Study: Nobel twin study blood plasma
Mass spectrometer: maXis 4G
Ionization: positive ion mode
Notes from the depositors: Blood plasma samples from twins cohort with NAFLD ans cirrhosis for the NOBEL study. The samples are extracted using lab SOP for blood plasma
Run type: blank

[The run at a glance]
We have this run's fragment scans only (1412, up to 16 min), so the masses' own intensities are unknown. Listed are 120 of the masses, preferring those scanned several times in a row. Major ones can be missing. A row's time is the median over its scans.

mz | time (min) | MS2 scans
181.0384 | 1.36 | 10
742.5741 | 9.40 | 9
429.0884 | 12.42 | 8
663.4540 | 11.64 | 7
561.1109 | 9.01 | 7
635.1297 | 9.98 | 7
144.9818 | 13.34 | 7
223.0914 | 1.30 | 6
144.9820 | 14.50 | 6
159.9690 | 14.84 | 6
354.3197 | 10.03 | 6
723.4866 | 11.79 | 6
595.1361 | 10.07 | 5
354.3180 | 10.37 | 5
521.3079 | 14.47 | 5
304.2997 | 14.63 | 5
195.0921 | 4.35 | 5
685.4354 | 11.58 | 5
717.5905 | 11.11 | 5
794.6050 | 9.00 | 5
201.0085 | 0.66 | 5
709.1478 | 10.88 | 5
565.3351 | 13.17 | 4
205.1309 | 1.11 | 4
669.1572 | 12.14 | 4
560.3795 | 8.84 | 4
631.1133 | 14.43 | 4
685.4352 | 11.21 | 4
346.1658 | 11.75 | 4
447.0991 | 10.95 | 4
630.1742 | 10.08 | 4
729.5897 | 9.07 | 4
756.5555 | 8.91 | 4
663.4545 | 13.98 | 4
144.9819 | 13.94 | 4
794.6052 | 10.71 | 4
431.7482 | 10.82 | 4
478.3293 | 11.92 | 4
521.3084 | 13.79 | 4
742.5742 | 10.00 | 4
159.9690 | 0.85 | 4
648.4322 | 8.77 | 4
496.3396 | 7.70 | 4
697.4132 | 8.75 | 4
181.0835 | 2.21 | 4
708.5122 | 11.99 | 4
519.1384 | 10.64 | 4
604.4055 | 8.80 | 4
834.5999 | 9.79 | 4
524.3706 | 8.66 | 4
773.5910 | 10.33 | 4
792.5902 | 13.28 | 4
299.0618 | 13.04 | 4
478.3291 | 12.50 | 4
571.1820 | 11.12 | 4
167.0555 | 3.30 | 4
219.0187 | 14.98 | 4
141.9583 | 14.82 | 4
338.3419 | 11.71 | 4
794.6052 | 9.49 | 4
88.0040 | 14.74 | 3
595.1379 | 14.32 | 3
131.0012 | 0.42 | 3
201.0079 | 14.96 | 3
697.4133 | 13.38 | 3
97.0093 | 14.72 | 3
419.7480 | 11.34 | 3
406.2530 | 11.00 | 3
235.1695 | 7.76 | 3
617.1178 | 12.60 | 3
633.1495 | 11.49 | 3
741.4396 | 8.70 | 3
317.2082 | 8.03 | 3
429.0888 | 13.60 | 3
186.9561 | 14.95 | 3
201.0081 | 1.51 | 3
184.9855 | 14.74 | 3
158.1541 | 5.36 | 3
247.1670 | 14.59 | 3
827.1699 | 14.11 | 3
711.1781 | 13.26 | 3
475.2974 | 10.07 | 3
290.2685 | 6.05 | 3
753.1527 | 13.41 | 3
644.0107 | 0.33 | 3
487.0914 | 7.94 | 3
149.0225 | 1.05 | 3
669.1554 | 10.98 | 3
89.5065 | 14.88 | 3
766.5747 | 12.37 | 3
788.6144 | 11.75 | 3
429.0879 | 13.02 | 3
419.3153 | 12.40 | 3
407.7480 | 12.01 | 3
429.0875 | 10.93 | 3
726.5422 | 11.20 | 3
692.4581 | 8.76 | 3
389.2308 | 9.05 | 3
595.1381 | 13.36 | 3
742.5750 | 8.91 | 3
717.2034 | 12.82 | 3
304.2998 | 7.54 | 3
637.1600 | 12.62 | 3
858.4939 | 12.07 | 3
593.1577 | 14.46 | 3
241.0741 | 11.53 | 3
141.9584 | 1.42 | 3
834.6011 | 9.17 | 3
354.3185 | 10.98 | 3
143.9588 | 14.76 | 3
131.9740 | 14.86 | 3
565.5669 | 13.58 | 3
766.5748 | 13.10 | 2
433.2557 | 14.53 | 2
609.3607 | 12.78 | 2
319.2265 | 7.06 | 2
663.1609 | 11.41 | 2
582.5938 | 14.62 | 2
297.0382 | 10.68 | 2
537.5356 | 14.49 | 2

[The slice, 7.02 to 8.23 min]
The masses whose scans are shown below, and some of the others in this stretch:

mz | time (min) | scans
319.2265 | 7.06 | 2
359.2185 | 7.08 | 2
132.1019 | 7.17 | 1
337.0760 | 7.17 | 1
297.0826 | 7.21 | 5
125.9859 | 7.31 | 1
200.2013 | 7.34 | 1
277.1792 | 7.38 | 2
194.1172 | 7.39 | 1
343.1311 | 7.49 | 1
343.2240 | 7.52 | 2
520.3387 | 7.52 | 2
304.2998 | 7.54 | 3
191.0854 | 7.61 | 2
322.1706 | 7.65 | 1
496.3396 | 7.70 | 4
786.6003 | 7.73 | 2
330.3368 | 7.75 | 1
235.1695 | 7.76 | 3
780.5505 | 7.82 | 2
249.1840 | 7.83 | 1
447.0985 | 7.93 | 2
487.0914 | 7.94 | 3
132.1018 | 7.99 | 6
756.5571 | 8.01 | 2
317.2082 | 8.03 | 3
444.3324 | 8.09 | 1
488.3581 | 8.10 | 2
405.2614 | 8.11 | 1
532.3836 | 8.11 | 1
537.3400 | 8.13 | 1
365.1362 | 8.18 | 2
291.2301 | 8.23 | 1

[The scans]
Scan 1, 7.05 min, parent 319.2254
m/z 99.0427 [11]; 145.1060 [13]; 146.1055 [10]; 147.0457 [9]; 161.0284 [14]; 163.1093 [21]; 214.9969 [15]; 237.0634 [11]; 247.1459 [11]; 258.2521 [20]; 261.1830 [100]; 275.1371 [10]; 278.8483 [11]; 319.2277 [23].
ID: Tentative composition C20H31O3+. A better scan would help confirm this.

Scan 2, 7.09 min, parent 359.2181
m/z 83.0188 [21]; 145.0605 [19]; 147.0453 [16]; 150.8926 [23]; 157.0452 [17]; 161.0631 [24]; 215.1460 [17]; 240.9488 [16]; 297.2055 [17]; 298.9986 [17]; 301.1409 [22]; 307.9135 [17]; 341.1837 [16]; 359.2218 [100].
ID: Formula: undetermined. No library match.

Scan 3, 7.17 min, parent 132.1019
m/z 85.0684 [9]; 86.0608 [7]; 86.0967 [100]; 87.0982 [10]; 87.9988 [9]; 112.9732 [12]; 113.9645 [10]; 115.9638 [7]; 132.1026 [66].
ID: Tentatively Leucine, CC(C)CC(N)C(=O)O or a related isomer (C6H13NO2, [M+H]+). Confidence 0.60. Class: Carboxylic acids and derivatives.
Assigned peaks: 86.0608 = C4H8NO+ | 86.0967 = C5H12N+ | 132.1026 = C6H14NO2+ (precursor)

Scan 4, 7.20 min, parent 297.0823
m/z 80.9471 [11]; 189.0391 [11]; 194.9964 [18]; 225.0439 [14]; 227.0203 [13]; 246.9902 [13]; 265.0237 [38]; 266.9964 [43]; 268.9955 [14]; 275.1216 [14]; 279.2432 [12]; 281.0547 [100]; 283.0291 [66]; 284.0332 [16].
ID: Reads as siloxane background ion. Confidence 0.62.

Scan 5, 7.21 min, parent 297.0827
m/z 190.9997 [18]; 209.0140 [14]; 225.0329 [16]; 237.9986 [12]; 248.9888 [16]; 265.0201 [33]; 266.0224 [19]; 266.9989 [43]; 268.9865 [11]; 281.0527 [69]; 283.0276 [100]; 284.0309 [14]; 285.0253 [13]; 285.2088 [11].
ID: Reads as siloxane background ion. Confidence 0.60.

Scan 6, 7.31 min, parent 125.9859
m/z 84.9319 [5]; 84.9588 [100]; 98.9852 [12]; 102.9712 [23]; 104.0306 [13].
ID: Reads as inorganic or metal-containing ion. Confidence 0.65.

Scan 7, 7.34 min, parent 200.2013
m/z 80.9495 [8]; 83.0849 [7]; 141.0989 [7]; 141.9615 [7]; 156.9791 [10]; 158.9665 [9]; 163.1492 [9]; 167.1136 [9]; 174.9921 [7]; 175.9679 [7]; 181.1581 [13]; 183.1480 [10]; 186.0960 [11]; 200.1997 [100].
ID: Tentative composition C12H26NO+.

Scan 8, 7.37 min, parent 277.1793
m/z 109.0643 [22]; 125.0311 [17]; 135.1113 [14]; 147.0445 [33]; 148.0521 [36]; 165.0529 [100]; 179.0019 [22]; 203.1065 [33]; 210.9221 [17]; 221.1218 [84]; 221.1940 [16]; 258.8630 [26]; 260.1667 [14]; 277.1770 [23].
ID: Tentative composition C17H25O3+. Much of the strong signal is not assigned to this ion.

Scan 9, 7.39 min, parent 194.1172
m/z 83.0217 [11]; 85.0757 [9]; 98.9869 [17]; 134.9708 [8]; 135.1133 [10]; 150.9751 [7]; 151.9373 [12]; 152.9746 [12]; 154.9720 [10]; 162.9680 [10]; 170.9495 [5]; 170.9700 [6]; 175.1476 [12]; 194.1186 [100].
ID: Tentative composition C11H16NO2+. A better scan would help confirm this.

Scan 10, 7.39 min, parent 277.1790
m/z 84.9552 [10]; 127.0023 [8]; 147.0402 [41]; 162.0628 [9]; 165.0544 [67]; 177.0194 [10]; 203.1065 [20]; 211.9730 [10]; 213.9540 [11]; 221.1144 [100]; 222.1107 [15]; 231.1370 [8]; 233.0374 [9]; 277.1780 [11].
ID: Composition C17H25O3+; not identified further. A better scan would help confirm this. Much of the strong signal is not assigned to this ion.

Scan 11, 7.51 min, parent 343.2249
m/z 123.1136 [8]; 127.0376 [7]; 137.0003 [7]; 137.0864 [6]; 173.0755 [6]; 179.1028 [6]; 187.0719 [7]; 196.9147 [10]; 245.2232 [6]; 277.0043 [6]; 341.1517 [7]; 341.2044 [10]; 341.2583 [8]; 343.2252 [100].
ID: Tentative composition C20H32NaO3+. A better scan would help confirm this.

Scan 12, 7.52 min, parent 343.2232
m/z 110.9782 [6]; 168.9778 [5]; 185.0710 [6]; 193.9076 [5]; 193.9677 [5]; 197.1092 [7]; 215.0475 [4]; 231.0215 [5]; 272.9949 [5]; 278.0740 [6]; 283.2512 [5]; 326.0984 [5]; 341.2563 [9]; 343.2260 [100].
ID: Tentative composition C20H32NaO3+. A better scan would help confirm this.

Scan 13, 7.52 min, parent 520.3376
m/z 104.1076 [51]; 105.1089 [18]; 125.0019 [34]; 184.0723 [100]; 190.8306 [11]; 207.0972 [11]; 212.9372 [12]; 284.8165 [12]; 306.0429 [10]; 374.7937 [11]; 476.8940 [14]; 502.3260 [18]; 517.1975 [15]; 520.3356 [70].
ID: Level 3: LPC 18:2 | C26H50NO7P | [M+H]+.
Assigned peaks: 104.1076 = C5H14NO+ | 184.0723 = C5H15NO4P+ | 520.3356 = C26H51NO7P+ (precursor)

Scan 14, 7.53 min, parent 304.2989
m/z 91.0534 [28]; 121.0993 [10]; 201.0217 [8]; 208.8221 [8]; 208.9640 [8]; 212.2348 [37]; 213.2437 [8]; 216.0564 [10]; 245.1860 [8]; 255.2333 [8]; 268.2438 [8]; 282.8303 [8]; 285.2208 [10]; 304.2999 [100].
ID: Tentative composition C21H38N+.

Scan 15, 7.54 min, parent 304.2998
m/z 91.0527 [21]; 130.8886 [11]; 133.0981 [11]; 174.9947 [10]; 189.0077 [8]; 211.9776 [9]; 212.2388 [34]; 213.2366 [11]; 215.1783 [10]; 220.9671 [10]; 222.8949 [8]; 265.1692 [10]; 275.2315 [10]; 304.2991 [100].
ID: Composition C21H38N+; not identified further.

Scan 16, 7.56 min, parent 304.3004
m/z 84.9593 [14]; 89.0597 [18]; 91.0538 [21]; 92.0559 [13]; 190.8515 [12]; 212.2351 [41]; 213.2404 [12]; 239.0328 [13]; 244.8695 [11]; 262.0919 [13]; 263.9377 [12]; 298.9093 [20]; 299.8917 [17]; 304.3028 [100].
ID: Formula: undetermined. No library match.

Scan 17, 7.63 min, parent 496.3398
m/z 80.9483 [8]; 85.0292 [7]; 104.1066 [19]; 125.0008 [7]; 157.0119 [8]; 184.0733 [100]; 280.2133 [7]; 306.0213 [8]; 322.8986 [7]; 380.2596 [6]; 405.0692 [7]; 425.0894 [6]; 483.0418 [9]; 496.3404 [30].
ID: Lipid: LPC 16:0 (C24H50NO7P, [M+H]+).
Assigned peaks: 85.0292 = C4H5O2+ | 104.1066 = C5H14NO+ | 125.0008 = C2H6O4P+ | 184.0733 = C5H15NO4P+ | 496.3404 = C24H51NO7P+ (precursor)

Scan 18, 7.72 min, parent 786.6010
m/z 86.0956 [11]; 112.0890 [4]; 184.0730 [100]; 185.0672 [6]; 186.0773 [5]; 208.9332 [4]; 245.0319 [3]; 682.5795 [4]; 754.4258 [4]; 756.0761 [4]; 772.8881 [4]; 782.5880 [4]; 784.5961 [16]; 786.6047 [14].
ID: Fragments are those of a phosphatidylcholine. Mass fits PC 36:2, C44H84NO8P, as [M+H]+.
Assigned peaks: 86.0956 = C5H12N+ | 184.0730 = C5H15NO4P+ | 786.6047 = C44H85NO8P+ (precursor)

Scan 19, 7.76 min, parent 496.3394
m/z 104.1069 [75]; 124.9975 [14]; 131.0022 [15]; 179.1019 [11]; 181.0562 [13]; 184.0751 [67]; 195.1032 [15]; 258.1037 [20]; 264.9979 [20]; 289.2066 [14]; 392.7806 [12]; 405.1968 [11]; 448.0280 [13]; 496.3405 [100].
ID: Composition C24H51NO7P+; not identified further.

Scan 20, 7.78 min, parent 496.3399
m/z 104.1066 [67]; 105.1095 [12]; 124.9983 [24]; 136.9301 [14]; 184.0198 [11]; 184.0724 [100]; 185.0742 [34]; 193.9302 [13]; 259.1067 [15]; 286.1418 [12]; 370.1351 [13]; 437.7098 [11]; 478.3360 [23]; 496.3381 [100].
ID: Lipid: LPC 16:0 (C24H50NO7P, [M+H]+).
Assigned peaks: 104.1066 = C5H14NO+ | 184.0724 = C5H15NO4P+ | 286.1418 = C10H25NO6P+ | 496.3381 = C24H51NO7P+ (precursor)

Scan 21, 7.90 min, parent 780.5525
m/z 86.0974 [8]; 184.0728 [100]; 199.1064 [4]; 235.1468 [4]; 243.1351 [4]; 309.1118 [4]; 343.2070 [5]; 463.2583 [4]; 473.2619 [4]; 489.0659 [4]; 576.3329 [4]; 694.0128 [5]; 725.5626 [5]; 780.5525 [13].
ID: Level 3: PC 36:5 | C44H78NO8P | [M+H]+.
Assigned peaks: 86.0974 = C5H12N+ | 184.0728 = C5H15NO4P+ | 243.1351 = C9H24O5P+ | 309.1118 = C19H17O4+ | 343.2070 = C25H27O+ | 463.2583 = C26H40O5P+ | 780.5525 = C44H79NO8P+ (precursor)

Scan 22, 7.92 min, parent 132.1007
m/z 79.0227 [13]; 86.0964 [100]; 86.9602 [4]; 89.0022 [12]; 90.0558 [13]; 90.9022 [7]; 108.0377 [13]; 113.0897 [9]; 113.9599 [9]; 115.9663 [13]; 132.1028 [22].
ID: Formula: undetermined. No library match.

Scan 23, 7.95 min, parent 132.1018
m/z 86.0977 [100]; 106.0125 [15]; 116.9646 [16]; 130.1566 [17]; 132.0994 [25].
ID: Composition C6H14NO2+; not identified further.

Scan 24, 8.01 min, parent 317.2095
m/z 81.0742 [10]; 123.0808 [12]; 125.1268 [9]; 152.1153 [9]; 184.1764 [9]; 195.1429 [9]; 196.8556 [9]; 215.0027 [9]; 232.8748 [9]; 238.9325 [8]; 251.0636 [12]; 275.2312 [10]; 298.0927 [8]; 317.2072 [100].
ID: Tentative composition C18H30NaO3+. Another ion of the same compound would help confirm this.

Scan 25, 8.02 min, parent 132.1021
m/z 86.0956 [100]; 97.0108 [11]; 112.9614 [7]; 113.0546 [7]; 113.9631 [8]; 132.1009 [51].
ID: Ion C6H14NO2+, likely [M+H]+ of C6H13NO2; structure open. Confidence 0.90. Class: Carboxylic acids and derivatives.
Assigned peaks: 86.0956 = C5H12N+ | 132.1009 = C6H14NO2+ (precursor)
Candidates for C6H13NO2 [M+H]+, with the chance of each: Leucine, CC(C)CC(N)C(=O)O: 0.26 | Isoleucine, CCC(C)C(N)C(=O)O: 0.03 | none of these: 0.71

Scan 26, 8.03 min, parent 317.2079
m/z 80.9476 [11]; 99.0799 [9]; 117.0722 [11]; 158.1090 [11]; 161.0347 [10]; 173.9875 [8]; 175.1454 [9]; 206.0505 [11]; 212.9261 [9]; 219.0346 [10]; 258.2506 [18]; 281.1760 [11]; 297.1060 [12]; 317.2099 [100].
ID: Tentative composition C18H30NaO3+. Another ion of the same compound would help confirm this.

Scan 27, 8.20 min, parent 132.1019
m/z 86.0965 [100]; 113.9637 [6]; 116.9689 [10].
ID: Ion C6H14NO2+, likely [M+H]+ of C6H13NO2; structure open. Confidence 0.96.
Assigned peaks: 86.0965 = C5H12N+
Candidates for C6H13NO2 [M+H]+, with the chance of each: Isoleucine, CCC(C)C(N)C(=O)O: 0.26 | Leucine, CC(C)CC(N)C(=O)O: 0.05 | none of these: 0.69

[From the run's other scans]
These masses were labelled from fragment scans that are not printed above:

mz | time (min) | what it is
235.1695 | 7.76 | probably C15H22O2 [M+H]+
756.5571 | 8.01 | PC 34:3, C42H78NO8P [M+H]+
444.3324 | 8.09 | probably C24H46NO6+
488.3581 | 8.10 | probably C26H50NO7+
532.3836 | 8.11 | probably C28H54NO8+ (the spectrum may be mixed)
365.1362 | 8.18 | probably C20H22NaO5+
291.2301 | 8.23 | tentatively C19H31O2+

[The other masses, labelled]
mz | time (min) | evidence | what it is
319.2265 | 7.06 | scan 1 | tentatively C20H31O3+
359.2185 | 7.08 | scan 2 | unlabelled
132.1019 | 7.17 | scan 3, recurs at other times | tentatively Leucine or an isomer, C6H13NO2 [M+H]+ (perhaps background, or a peak's tail)
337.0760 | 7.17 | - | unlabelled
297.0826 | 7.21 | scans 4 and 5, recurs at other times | probably a siloxane background ion (perhaps background, or a peak's tail)
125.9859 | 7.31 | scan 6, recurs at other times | probably an inorganic or metal-containing ion (perhaps background, or a peak's tail)
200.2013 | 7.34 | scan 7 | tentatively C12H26NO+
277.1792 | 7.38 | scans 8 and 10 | tentatively C17H25O3+ (the spectrum may be mixed)
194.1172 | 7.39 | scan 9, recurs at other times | tentatively C11H16NO2+ (perhaps background, or a peak's tail)
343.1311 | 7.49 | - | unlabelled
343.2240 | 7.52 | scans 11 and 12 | tentatively C20H32NaO3+
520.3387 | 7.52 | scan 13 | LPC 18:2, C26H50NO7P [M+H]+
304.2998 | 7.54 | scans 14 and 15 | tentatively C21H38N+
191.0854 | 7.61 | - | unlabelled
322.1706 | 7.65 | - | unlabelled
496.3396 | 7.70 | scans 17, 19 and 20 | LPC 16:0, C24H50NO7P [M+H]+
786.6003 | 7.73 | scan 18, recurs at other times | PC 36:2, C44H84NO8P [M+H]+ (perhaps background, or a peak's tail)
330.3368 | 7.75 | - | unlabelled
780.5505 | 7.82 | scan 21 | PC 36:5, C44H78NO8P [M+H]+
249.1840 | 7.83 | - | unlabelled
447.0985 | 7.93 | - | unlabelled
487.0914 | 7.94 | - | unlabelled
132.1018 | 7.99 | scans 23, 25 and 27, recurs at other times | probably C6H13NO2 [M+H]+ (perhaps background, or a peak's tail)
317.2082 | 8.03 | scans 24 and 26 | tentatively C18H30NaO3+
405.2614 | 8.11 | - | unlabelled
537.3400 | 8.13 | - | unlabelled